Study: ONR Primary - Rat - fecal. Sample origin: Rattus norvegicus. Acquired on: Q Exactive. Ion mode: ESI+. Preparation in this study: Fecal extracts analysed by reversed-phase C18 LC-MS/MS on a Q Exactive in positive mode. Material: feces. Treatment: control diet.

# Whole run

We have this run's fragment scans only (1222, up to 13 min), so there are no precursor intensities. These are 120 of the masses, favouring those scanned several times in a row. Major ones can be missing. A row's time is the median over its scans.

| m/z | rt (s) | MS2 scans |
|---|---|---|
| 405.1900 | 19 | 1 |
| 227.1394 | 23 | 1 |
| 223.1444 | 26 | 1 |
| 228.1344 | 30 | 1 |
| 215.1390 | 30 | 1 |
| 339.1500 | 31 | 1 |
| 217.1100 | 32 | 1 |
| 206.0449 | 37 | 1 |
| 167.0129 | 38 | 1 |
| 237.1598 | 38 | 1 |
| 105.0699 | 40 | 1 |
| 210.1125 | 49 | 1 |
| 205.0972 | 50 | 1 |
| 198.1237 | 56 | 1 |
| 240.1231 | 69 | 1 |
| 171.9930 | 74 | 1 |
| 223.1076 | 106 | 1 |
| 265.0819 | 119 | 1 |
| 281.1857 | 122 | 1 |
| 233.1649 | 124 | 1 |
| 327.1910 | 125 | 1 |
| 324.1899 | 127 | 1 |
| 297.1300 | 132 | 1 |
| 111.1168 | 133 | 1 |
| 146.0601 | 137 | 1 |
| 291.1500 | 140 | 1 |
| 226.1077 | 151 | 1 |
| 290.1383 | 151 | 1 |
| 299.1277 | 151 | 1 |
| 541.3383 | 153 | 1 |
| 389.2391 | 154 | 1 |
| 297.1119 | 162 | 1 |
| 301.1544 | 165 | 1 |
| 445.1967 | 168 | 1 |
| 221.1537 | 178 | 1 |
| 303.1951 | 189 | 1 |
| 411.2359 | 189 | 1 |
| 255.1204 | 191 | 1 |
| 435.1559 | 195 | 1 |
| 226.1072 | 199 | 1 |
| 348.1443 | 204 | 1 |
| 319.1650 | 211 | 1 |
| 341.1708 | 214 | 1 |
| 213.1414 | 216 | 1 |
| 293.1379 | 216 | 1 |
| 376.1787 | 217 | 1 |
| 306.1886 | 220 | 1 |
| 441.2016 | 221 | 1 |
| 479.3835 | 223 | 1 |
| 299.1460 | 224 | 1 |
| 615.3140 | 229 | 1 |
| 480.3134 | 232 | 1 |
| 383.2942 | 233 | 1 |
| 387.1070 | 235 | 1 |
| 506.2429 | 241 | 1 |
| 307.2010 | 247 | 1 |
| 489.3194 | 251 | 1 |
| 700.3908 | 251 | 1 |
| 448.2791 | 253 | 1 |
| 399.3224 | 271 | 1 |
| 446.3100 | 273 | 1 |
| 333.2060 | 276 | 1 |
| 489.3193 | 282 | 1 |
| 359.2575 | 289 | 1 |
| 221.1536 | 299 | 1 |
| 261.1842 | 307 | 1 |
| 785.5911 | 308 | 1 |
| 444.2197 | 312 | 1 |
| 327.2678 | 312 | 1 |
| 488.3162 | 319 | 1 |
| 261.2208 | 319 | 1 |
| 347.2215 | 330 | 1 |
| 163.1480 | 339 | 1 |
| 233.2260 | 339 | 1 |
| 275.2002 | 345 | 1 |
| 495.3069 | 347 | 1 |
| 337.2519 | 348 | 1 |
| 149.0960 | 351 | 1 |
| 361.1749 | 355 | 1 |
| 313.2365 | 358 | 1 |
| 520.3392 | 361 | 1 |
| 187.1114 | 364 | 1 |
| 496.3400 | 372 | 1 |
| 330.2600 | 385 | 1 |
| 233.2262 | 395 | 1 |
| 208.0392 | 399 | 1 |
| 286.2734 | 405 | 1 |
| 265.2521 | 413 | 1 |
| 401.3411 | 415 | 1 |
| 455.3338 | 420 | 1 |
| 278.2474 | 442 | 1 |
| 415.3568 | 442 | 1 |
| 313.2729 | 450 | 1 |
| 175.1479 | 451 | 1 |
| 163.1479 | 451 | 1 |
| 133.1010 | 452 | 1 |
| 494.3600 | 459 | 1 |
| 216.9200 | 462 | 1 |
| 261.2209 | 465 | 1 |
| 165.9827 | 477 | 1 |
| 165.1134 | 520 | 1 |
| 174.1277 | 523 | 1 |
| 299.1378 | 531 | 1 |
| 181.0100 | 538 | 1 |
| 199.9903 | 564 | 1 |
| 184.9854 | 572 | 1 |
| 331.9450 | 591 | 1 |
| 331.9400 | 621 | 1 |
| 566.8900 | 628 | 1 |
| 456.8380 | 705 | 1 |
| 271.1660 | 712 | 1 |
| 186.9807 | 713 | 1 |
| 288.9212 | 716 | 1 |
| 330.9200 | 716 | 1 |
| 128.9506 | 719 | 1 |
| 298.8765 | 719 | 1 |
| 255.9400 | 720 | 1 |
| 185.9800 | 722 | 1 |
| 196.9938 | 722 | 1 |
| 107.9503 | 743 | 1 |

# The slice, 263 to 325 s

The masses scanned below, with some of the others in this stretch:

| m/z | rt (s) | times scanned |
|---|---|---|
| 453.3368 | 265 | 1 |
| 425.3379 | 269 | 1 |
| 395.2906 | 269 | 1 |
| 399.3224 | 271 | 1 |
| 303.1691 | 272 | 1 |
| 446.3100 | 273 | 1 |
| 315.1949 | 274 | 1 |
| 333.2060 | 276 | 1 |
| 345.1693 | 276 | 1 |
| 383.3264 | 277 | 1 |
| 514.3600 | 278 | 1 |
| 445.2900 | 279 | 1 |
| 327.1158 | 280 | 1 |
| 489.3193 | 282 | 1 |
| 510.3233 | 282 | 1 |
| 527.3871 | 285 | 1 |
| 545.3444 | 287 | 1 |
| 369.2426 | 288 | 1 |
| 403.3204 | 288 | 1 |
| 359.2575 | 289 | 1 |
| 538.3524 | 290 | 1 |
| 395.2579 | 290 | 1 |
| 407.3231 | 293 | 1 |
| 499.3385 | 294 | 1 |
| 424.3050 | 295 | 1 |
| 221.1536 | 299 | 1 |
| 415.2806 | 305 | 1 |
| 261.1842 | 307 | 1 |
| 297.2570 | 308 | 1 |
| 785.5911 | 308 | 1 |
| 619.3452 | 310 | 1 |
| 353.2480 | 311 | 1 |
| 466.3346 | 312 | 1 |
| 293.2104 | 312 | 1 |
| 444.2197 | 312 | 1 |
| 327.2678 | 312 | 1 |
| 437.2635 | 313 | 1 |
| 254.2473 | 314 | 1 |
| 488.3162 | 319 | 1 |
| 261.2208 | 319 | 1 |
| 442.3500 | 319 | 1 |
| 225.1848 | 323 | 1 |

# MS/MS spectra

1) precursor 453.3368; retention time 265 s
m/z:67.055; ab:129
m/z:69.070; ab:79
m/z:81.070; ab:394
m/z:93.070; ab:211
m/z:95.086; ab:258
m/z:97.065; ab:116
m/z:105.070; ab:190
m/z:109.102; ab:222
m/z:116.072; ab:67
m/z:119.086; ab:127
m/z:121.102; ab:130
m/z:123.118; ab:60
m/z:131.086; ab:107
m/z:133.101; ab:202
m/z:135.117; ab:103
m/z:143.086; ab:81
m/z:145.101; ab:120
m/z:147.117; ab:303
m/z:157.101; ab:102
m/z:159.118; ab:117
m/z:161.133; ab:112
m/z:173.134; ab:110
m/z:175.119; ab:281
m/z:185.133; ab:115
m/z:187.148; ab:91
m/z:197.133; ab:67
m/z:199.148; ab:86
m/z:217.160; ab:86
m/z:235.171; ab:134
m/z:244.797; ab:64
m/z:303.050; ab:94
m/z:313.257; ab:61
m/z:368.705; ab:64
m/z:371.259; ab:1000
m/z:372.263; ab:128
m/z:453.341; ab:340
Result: The ion is C30H45O3+.
Fragment ions:
453.341 C30H45O3+ (precursor)
371.259 C24H35O3+ (loss of C6H10)
235.171 C15H23O2+
217.160 C15H21O+
199.148 C15H19+
197.133 C15H17+
187.148 C14H19+
185.133 C14H17+
161.133 C12H17+
159.118 C12H15+
157.101 C12H13+
147.117 C11H15+
145.101 C11H13+
143.086 C11H11+
135.117 C10H15+
133.101 C10H13+
131.086 C10H11+
123.118 C9H15+
121.102 C9H13+
119.086 C9H11+
109.102 C8H13+
105.070 C8H9+
97.065 C6H9O+
95.086 C7H11+
93.070 C7H9+
81.070 C6H9+
69.070 C5H9+
67.055 C5H7+

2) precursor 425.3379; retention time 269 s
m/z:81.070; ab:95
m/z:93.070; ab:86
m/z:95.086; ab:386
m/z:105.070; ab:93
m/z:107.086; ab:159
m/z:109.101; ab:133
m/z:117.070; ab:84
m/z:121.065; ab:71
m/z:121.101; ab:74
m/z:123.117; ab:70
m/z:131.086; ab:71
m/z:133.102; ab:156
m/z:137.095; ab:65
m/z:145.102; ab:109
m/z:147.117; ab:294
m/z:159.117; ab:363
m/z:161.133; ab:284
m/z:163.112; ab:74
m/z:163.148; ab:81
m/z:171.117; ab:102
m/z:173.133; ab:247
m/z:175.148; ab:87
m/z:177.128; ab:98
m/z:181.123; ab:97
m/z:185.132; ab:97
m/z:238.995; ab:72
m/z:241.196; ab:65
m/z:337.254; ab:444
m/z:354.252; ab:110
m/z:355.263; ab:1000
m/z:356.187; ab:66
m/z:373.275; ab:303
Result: Best formula C24H44N2O4 as [M+H]+; not identified further.
Fragment ions:
354.252 C19H34N2O4+•
185.132 C14H17+
181.123 C11H17O2+
177.128 C12H17O+
175.148 C13H19+
173.133 C13H17+
171.117 C13H15+
163.148 C12H19+
163.112 C11H15O+
161.133 C12H17+
159.117 C12H15+
147.117 C11H15+
145.102 C11H13+
137.095 C9H13O+
133.102 C10H13+
131.086 C10H11+
123.117 C9H15+
121.101 C9H13+
121.065 C8H9O+
117.070 C9H9+
109.101 C8H13+
107.086 C8H11+
105.070 C8H9+
95.086 C7H11+
93.070 C7H9+
81.070 C6H9+

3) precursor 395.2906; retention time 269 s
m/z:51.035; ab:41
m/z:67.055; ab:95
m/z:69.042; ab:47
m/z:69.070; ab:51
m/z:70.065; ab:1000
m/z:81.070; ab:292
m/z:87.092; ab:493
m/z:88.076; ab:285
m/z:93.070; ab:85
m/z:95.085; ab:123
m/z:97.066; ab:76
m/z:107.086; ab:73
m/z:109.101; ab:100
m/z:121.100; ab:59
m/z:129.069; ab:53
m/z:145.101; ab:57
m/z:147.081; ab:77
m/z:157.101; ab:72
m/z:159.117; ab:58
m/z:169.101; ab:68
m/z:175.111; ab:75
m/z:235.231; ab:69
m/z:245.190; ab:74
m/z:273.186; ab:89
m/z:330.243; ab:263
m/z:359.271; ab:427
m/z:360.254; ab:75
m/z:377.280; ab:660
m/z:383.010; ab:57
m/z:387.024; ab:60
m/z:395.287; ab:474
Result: Likely formula C22H38N2O4 ([M+H]+, ion C22H39N2O4+).
Fragment ions:
395.287 C22H39N2O4+ (precursor)
377.280 C22H37N2O3+ (loss of H2O)
360.254 C22H34NO3+ (loss of H2O + NH3)
359.271 C22H35N2O2+ (loss of 2 H2O)
330.243 C21H32NO2+
245.190 C17H25O+ (loss of C5H14N2O3)
175.111 C12H15O+
169.101 C13H13+
159.117 C12H15+
157.101 C12H13+
147.081 C10H11O+
145.101 C11H13+
129.069 C10H9+
121.100 C9H13+
109.101 C8H13+
107.086 C8H11+
97.066 C6H9O+
95.085 C7H11+
93.070 C7H9+
88.076 C4H10NO+
87.092 C4H11N2+
81.070 C6H9+
70.065 C4H8N+
69.070 C5H9+
67.055 C5H7+

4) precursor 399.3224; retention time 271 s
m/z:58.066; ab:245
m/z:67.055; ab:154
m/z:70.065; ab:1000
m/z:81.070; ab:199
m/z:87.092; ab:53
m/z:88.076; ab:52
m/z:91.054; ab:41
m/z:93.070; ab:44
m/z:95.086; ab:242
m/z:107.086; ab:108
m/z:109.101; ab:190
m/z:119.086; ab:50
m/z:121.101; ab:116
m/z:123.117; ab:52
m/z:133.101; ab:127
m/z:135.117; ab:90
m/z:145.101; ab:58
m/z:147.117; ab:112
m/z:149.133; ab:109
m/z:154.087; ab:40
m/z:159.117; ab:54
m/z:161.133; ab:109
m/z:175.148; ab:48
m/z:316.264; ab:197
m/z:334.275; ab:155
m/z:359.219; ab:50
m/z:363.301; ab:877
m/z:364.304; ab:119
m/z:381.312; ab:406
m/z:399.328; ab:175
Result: Likely formula C22H42N2O4 ([M+H]+, ion C22H43N2O4+).
Fragment ions:
381.312 C22H41N2O3+ (loss of H2O)
363.301 C22H39N2O2+ (loss of 2 H2O)
334.275 C21H36NO2+
316.264 C21H34NO+
175.148 C13H19+
161.133 C12H17+
159.117 C12H15+
154.087 C8H12NO2+
149.133 C11H17+
147.117 C11H15+
145.101 C11H13+
135.117 C10H15+
133.101 C10H13+
123.117 C9H15+
121.101 C9H13+
119.086 C9H11+
109.101 C8H13+
107.086 C8H11+
95.086 C7H11+
93.070 C7H9+
91.054 C7H7+
88.076 C4H10NO+
87.092 C4H11N2+
81.070 C6H9+
70.065 C4H8N+
67.055 C5H7+
58.066 C3H8N+

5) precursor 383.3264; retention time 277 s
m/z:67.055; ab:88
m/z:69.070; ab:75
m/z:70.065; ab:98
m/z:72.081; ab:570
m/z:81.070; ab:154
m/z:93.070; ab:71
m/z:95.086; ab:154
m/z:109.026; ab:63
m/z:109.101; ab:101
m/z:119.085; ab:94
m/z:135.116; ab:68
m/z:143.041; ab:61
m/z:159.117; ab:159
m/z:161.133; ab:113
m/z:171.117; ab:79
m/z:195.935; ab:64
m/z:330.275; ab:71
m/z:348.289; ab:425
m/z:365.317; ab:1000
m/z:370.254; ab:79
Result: Likely formula C22H42N2O3 ([M+H]+, ion C22H43N2O3+).
Fragment ions:
365.317 C22H41N2O2+ (loss of H2O)
348.289 C22H38NO2+ (loss of H2O + NH3)
171.117 C13H15+
161.133 C12H17+
159.117 C12H15+
135.116 C10H15+
119.085 C9H11+
109.101 C8H13+
95.086 C7H11+
93.070 C7H9+
81.070 C6H9+
72.081 C4H10N+
70.065 C4H8N+
69.070 C5H9+
67.055 C5H7+

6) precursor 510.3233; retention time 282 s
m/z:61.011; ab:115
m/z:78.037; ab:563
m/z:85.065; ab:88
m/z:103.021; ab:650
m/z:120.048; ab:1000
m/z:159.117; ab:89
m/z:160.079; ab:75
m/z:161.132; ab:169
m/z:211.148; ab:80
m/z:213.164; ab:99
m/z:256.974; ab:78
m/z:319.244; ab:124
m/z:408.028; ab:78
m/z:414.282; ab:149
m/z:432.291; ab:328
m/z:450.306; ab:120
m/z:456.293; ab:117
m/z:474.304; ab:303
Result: Likely formula C28H47NO5S ([M+H]+, ion C28H48NO5S+). Class: Steroids and steroid derivatives.
Chance of each structure for C28H47NO5S [M+H]+:
CC(=O)SCCNC(=O)CCC(C)C1CCC2C3C(O)C(O)C4CC(O)CCC4(C)C3CCC12C (in silico) 0.15
CC(=O)NCCSC(=O)CCC(C)C1CCC2C3C(O)C(O)C4CC(O)CCC4(C)C3CCC12C (in silico) 0.05
none of these 0.80
Fragment ions:
474.304 C28H44NO3S+ (loss of 2 H2O)
456.293 C28H42NO2S+ (loss of 3 H2O)
450.306 C26H44NO3S+ (loss of C2H4O2)
414.282 C26H40NOS+
213.164 C16H21+
211.148 C16H19+
161.132 C12H17+
160.079 C7H14NOS+
159.117 C12H15+
120.048 C4H10NOS+
103.021 C4H7OS+
85.065 C5H9O+
78.037 C2H8NS+
61.011 C2H5S+

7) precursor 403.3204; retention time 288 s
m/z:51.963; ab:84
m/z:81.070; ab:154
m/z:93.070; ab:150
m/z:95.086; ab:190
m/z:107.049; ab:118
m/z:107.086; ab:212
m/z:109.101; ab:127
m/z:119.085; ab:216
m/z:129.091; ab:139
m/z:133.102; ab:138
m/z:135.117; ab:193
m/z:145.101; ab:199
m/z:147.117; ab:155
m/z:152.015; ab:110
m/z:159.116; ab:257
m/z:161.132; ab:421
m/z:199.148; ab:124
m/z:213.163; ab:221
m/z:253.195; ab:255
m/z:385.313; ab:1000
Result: The ion is C26H43O3+.
Fragment ions:
213.163 C16H21+ (loss of C10H22O3)
199.148 C15H19+
161.132 C12H17+
159.116 C12H15+
147.117 C11H15+
145.101 C11H13+
135.117 C10H15+
133.102 C10H13+
129.091 C7H13O2+
119.085 C9H11+
109.101 C8H13+
107.086 C8H11+
107.049 C7H7O+
95.086 C7H11+
93.070 C7H9+
81.070 C6H9+

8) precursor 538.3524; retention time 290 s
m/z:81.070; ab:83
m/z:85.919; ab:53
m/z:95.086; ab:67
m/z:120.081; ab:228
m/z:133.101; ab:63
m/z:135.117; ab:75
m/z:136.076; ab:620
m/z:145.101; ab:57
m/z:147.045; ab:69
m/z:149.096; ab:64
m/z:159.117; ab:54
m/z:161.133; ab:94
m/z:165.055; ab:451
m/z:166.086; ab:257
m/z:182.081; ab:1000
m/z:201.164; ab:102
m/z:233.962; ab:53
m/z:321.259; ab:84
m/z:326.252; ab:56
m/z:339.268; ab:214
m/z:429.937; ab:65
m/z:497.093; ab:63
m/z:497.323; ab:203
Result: The ion is C33H48NO5+.
Fragment ions:
339.268 C24H35O+ (loss of C9H13NO4)
321.259 C24H33+
201.164 C15H21+
182.081 C9H12NO3+
166.086 C9H12NO2+
165.055 C9H9O3+
161.133 C12H17+
159.117 C12H15+
149.096 C10H13O+
147.045 C9H7O2+
145.101 C11H13+
136.076 C8H10NO+
135.117 C10H15+
133.101 C10H13+
120.081 C8H10N+
95.086 C7H11+
81.070 C6H9+

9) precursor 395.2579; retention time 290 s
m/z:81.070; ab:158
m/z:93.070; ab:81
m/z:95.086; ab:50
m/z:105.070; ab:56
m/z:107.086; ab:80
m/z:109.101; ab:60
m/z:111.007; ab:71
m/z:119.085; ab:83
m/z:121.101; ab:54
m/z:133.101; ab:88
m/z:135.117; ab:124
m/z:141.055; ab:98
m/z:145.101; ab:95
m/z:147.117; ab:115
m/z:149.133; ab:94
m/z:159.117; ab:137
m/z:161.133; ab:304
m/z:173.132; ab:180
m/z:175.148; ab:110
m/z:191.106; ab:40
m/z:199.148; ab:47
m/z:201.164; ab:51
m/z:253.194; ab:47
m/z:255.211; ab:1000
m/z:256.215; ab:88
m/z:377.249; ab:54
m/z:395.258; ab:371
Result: Level 4: C26H35O3+.
Fragment ions:
395.258 C26H35O3+ (precursor)
377.249 C26H33O2+ (loss of H2O)
255.211 C19H27+ (loss of C7H8O3)
253.194 C19H25+ (loss of C7H10O3)
201.164 C15H21+ (loss of C11H14O3)
199.148 C15H19+ (loss of C11H16O3)
191.106 C12H15O2+
175.148 C13H19+
173.132 C13H17+
161.133 C12H17+
159.117 C12H15+
149.133 C11H17+
147.117 C11H15+
145.101 C11H13+
141.055 C7H9O3+
135.117 C10H15+
133.101 C10H13+
121.101 C9H13+
119.085 C9H11+
111.007 C5H3O3+
109.101 C8H13+
107.086 C8H11+
105.070 C8H9+
95.086 C7H11+
93.070 C7H9+
81.070 C6H9+

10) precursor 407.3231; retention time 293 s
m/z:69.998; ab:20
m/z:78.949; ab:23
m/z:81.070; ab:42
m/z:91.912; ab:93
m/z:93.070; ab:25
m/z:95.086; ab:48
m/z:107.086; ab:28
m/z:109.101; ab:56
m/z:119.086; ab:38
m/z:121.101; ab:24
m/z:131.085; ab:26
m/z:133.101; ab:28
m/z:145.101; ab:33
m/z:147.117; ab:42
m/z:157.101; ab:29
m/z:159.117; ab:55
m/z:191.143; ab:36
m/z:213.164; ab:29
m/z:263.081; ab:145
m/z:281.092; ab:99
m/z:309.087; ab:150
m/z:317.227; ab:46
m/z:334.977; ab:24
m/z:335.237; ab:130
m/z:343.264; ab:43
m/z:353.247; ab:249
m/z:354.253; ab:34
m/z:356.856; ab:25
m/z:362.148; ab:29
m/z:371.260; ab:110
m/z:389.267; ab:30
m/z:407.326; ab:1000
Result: Tentative composition C22H44N2NaO3+. Another ion of the same compound would help confirm this.

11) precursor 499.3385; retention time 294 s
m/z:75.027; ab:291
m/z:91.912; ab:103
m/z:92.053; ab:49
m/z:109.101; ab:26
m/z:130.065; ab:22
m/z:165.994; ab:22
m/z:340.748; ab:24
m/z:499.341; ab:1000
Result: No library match. Formula: undetermined. Fragments with one fitting formula: 130.065 C9H8N+, 109.101 C8H13+.

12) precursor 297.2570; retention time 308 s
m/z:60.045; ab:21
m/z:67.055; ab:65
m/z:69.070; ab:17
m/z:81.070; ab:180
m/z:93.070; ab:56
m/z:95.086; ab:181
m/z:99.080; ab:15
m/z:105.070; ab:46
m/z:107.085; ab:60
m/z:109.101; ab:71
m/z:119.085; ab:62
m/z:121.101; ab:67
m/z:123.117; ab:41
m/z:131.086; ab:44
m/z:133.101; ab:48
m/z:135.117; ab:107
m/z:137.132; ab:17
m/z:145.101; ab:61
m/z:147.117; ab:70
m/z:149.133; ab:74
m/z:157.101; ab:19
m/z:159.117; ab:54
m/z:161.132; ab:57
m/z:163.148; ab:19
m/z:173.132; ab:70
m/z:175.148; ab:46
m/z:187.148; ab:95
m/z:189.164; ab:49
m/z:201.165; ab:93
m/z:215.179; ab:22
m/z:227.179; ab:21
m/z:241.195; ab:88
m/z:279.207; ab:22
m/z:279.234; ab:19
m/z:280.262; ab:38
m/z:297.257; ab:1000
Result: The ion is C22H33+.
Fragment ions:
297.257 C22H33+ (precursor)
241.195 C18H25+ (loss of C4H8)
227.179 C17H23+ (loss of C5H10)
215.179 C16H23+ (loss of C6H10)
201.165 C15H21+ (loss of C7H12)
189.164 C14H21+ (loss of C8H12)
187.148 C14H19+ (loss of C8H14)
175.148 C13H19+ (loss of C9H14)
173.132 C13H17+ (loss of C9H16)
163.148 C12H19+ (loss of C10H14)
161.132 C12H17+ (loss of C10H16)
159.117 C12H15+ (loss of C10H18)
157.101 C12H13+ (loss of C10H20)
149.133 C11H17+ (loss of C11H16)
147.117 C11H15+ (loss of C11H18)
145.101 C11H13+ (loss of C11H20)
137.132 C10H17+ (loss of C12H16)
135.117 C10H15+ (loss of C12H18)
133.101 C10H13+ (loss of C12H20)
131.086 C10H11+ (loss of C12H22)
123.117 C9H15+ (loss of C13H18)
121.101 C9H13+ (loss of C13H20)
119.085 C9H11+ (loss of C13H22)
109.101 C8H13+ (loss of C14H20)
107.085 C8H11+ (loss of C14H22)
105.070 C8H9+ (loss of C14H24)
95.086 C7H11+
93.070 C7H9+
81.070 C6H9+
69.070 C5H9+
67.055 C5H7+

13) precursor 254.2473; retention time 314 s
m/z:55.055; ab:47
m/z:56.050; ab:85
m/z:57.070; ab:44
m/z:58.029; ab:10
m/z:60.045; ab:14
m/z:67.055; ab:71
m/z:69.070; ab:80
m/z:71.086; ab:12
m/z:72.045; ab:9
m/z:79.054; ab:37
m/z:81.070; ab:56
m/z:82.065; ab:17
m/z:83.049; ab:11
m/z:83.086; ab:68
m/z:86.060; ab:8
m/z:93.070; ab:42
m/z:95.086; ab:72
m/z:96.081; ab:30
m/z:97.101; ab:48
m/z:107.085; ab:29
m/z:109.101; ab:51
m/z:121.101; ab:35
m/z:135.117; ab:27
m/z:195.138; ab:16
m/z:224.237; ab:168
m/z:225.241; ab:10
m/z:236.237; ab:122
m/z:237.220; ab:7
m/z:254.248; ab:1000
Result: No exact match. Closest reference: SPB 18:1;O2 ([M+H-H2O]+ 282.2791), shifted by -28.0313 (-C2H4). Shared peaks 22, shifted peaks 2. That gives C16H32NO+. The scaffold is a hypothesis.
Fragment ions:
254.248 C16H32NO+ (precursor)
236.237 C16H30N+ (loss of H2O)
224.237 C15H30N+ (loss of CH2O)
121.101 C9H13+
109.101 C8H13+ (loss of C8H19NO)
107.085 C8H11+
97.101 C7H13+ (loss of C9H19NO)
96.081 C6H10N+ (loss of C10H22O)
95.086 C7H11+ (loss of C9H21NO)
93.070 C7H9+
86.060 C4H8NO+ (loss of C12H24)
83.086 C6H11+ (loss of C10H21NO)
83.049 C5H7O+ (loss of C11H25N)
82.065 C5H8N+ (loss of C11H24O)
81.070 C6H9+ (loss of C10H23NO)
79.054 C6H7+
72.045 C3H6NO+ (loss of C13H26)
71.086 C5H11+ (loss of C11H21NO)
69.070 C5H9+ (loss of C11H23NO)
67.055 C5H7+ (loss of C11H25NO)
60.045 C2H6NO+ (loss of C14H26)
58.029 C2H4NO+ (loss of C14H28)
57.070 C4H9+ (loss of C12H23NO)
56.050 C3H6N+ (loss of C13H26O)
55.055 C4H7+ (loss of C12H25NO)

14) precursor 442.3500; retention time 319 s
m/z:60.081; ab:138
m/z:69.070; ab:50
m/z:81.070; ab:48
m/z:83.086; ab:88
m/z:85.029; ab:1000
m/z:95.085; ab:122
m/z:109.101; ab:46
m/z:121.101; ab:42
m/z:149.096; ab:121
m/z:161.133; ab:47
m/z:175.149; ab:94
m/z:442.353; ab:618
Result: [M+H]+ of CAR 18:1;O, C25H47NO5 (rule-based lipid annotation). The places of the oxygens and of any double bond are not determined.
Fragment ions:
442.353 C25H48NO5+ (precursor)
175.149 C13H19+
161.133 C12H17+
149.096 C10H13O+
121.101 C9H13+
109.101 C8H13+
95.085 C7H11+
85.029 C4H5O2+
83.086 C6H11+
81.070 C6H9+
69.070 C5H9+
60.081 C3H10N+

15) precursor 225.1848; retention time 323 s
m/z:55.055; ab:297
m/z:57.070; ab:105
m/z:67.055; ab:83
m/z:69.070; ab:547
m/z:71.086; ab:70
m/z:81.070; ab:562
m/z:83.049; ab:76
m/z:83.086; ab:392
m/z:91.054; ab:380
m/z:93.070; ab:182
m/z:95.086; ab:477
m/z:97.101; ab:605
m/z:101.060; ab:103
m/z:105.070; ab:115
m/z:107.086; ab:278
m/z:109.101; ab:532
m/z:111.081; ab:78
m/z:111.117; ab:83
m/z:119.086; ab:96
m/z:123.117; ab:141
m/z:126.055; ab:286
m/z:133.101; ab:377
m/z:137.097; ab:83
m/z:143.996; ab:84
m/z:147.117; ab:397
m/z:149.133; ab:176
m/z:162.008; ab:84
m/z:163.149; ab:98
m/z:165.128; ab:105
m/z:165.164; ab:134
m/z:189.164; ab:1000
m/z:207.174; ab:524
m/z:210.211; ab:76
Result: The ion is C14H25O2+.
Fragment ions:
207.174 C14H23O+ (loss of H2O)
189.164 C14H21+ (loss of 2 H2O)
165.164 C12H21+ (loss of C2H4O2)
165.128 C11H17O+ (loss of C3H8O)
163.149 C12H19+ (loss of C2H6O2)
149.133 C11H17+ (loss of C3H8O2)
147.117 C11H15+
137.097 C9H13O+ (loss of C5H12O)
123.117 C9H15+ (loss of C5H10O2)
119.086 C9H11+
111.117 C8H15+ (loss of C6H10O2)
111.081 C7H11O+ (loss of C7H14O)
109.101 C8H13+ (loss of C6H12O2)
107.086 C8H11+ (loss of C6H14O2)
105.070 C8H9+
101.060 C5H9O2+ (loss of C9H16)
97.101 C7H13+ (loss of C7H12O2)
95.086 C7H11+ (loss of C7H14O2)
93.070 C7H9+ (loss of C7H16O2)
91.054 C7H7+
83.086 C6H11+ (loss of C8H14O2)
83.049 C5H7O+ (loss of C9H18O)
81.070 C6H9+ (loss of C8H16O2)
71.086 C5H11+ (loss of C9H14O2)
69.070 C5H9+ (loss of C9H16O2)
67.055 C5H7+ (loss of C9H18O2)
57.070 C4H9+ (loss of C10H16O2)
55.055 C4H7+ (loss of C10H18O2)

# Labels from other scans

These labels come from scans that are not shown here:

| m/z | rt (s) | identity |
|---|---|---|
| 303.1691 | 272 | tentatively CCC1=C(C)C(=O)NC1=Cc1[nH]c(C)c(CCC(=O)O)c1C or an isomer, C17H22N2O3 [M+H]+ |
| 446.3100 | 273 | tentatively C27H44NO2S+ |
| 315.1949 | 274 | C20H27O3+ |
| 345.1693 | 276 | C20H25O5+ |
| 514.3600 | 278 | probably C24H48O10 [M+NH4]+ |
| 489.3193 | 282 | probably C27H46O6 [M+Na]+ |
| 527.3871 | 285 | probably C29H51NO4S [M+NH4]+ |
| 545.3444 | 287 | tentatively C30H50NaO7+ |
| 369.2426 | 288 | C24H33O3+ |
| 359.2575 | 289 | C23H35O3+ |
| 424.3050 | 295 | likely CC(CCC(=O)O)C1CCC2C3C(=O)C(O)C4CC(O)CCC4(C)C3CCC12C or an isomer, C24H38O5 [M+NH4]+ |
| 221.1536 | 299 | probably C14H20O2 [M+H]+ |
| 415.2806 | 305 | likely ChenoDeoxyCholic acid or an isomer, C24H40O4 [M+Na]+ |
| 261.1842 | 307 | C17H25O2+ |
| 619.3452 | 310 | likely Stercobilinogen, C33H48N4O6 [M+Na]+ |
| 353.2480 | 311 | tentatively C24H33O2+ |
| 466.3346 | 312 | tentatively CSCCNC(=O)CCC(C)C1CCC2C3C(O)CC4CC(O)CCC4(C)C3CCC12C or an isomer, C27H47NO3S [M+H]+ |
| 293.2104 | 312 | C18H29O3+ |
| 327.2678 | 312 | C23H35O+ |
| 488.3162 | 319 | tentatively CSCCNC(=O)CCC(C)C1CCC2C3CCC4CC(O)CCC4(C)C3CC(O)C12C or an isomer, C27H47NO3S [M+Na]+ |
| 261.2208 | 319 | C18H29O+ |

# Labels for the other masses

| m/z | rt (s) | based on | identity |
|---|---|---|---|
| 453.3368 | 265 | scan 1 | C30H45O3+ |
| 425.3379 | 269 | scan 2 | probably C24H44N2O4 [M+H]+ |
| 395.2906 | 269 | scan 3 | probably C22H38N2O4 [M+H]+ |
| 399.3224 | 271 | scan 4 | probably C22H42N2O4 [M+H]+ |
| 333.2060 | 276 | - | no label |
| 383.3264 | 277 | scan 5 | probably C22H42N2O3 [M+H]+ |
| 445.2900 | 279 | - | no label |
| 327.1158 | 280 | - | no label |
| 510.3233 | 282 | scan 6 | probably C28H47NO5S [M+H]+ |
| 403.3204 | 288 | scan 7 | C26H43O3+ |
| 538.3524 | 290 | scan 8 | C33H48NO5+ |
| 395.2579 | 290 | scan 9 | C26H35O3+ |
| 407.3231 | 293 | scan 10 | tentatively C22H44N2NaO3+ |
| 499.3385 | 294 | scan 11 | no label |
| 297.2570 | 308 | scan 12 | C22H33+ |
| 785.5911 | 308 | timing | probably [2M+H]+ of the molecule that gives 415.2806 (likely ChenoDeoxyCholic acid or an isomer) |
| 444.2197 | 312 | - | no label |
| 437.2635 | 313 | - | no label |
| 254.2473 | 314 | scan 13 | C16H32NO+ |
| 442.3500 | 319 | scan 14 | CAR 18:1;O, C25H47NO5 [M+H]+ |
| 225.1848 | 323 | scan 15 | C14H25O2+ |

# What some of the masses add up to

- At 305 s, 2 masses probably come from one molecule, likely ChenoDeoxyCholic acid or an isomer (C24H40O4): 415.2806 [M+Na]+ and 785.5911 [2M+H]+.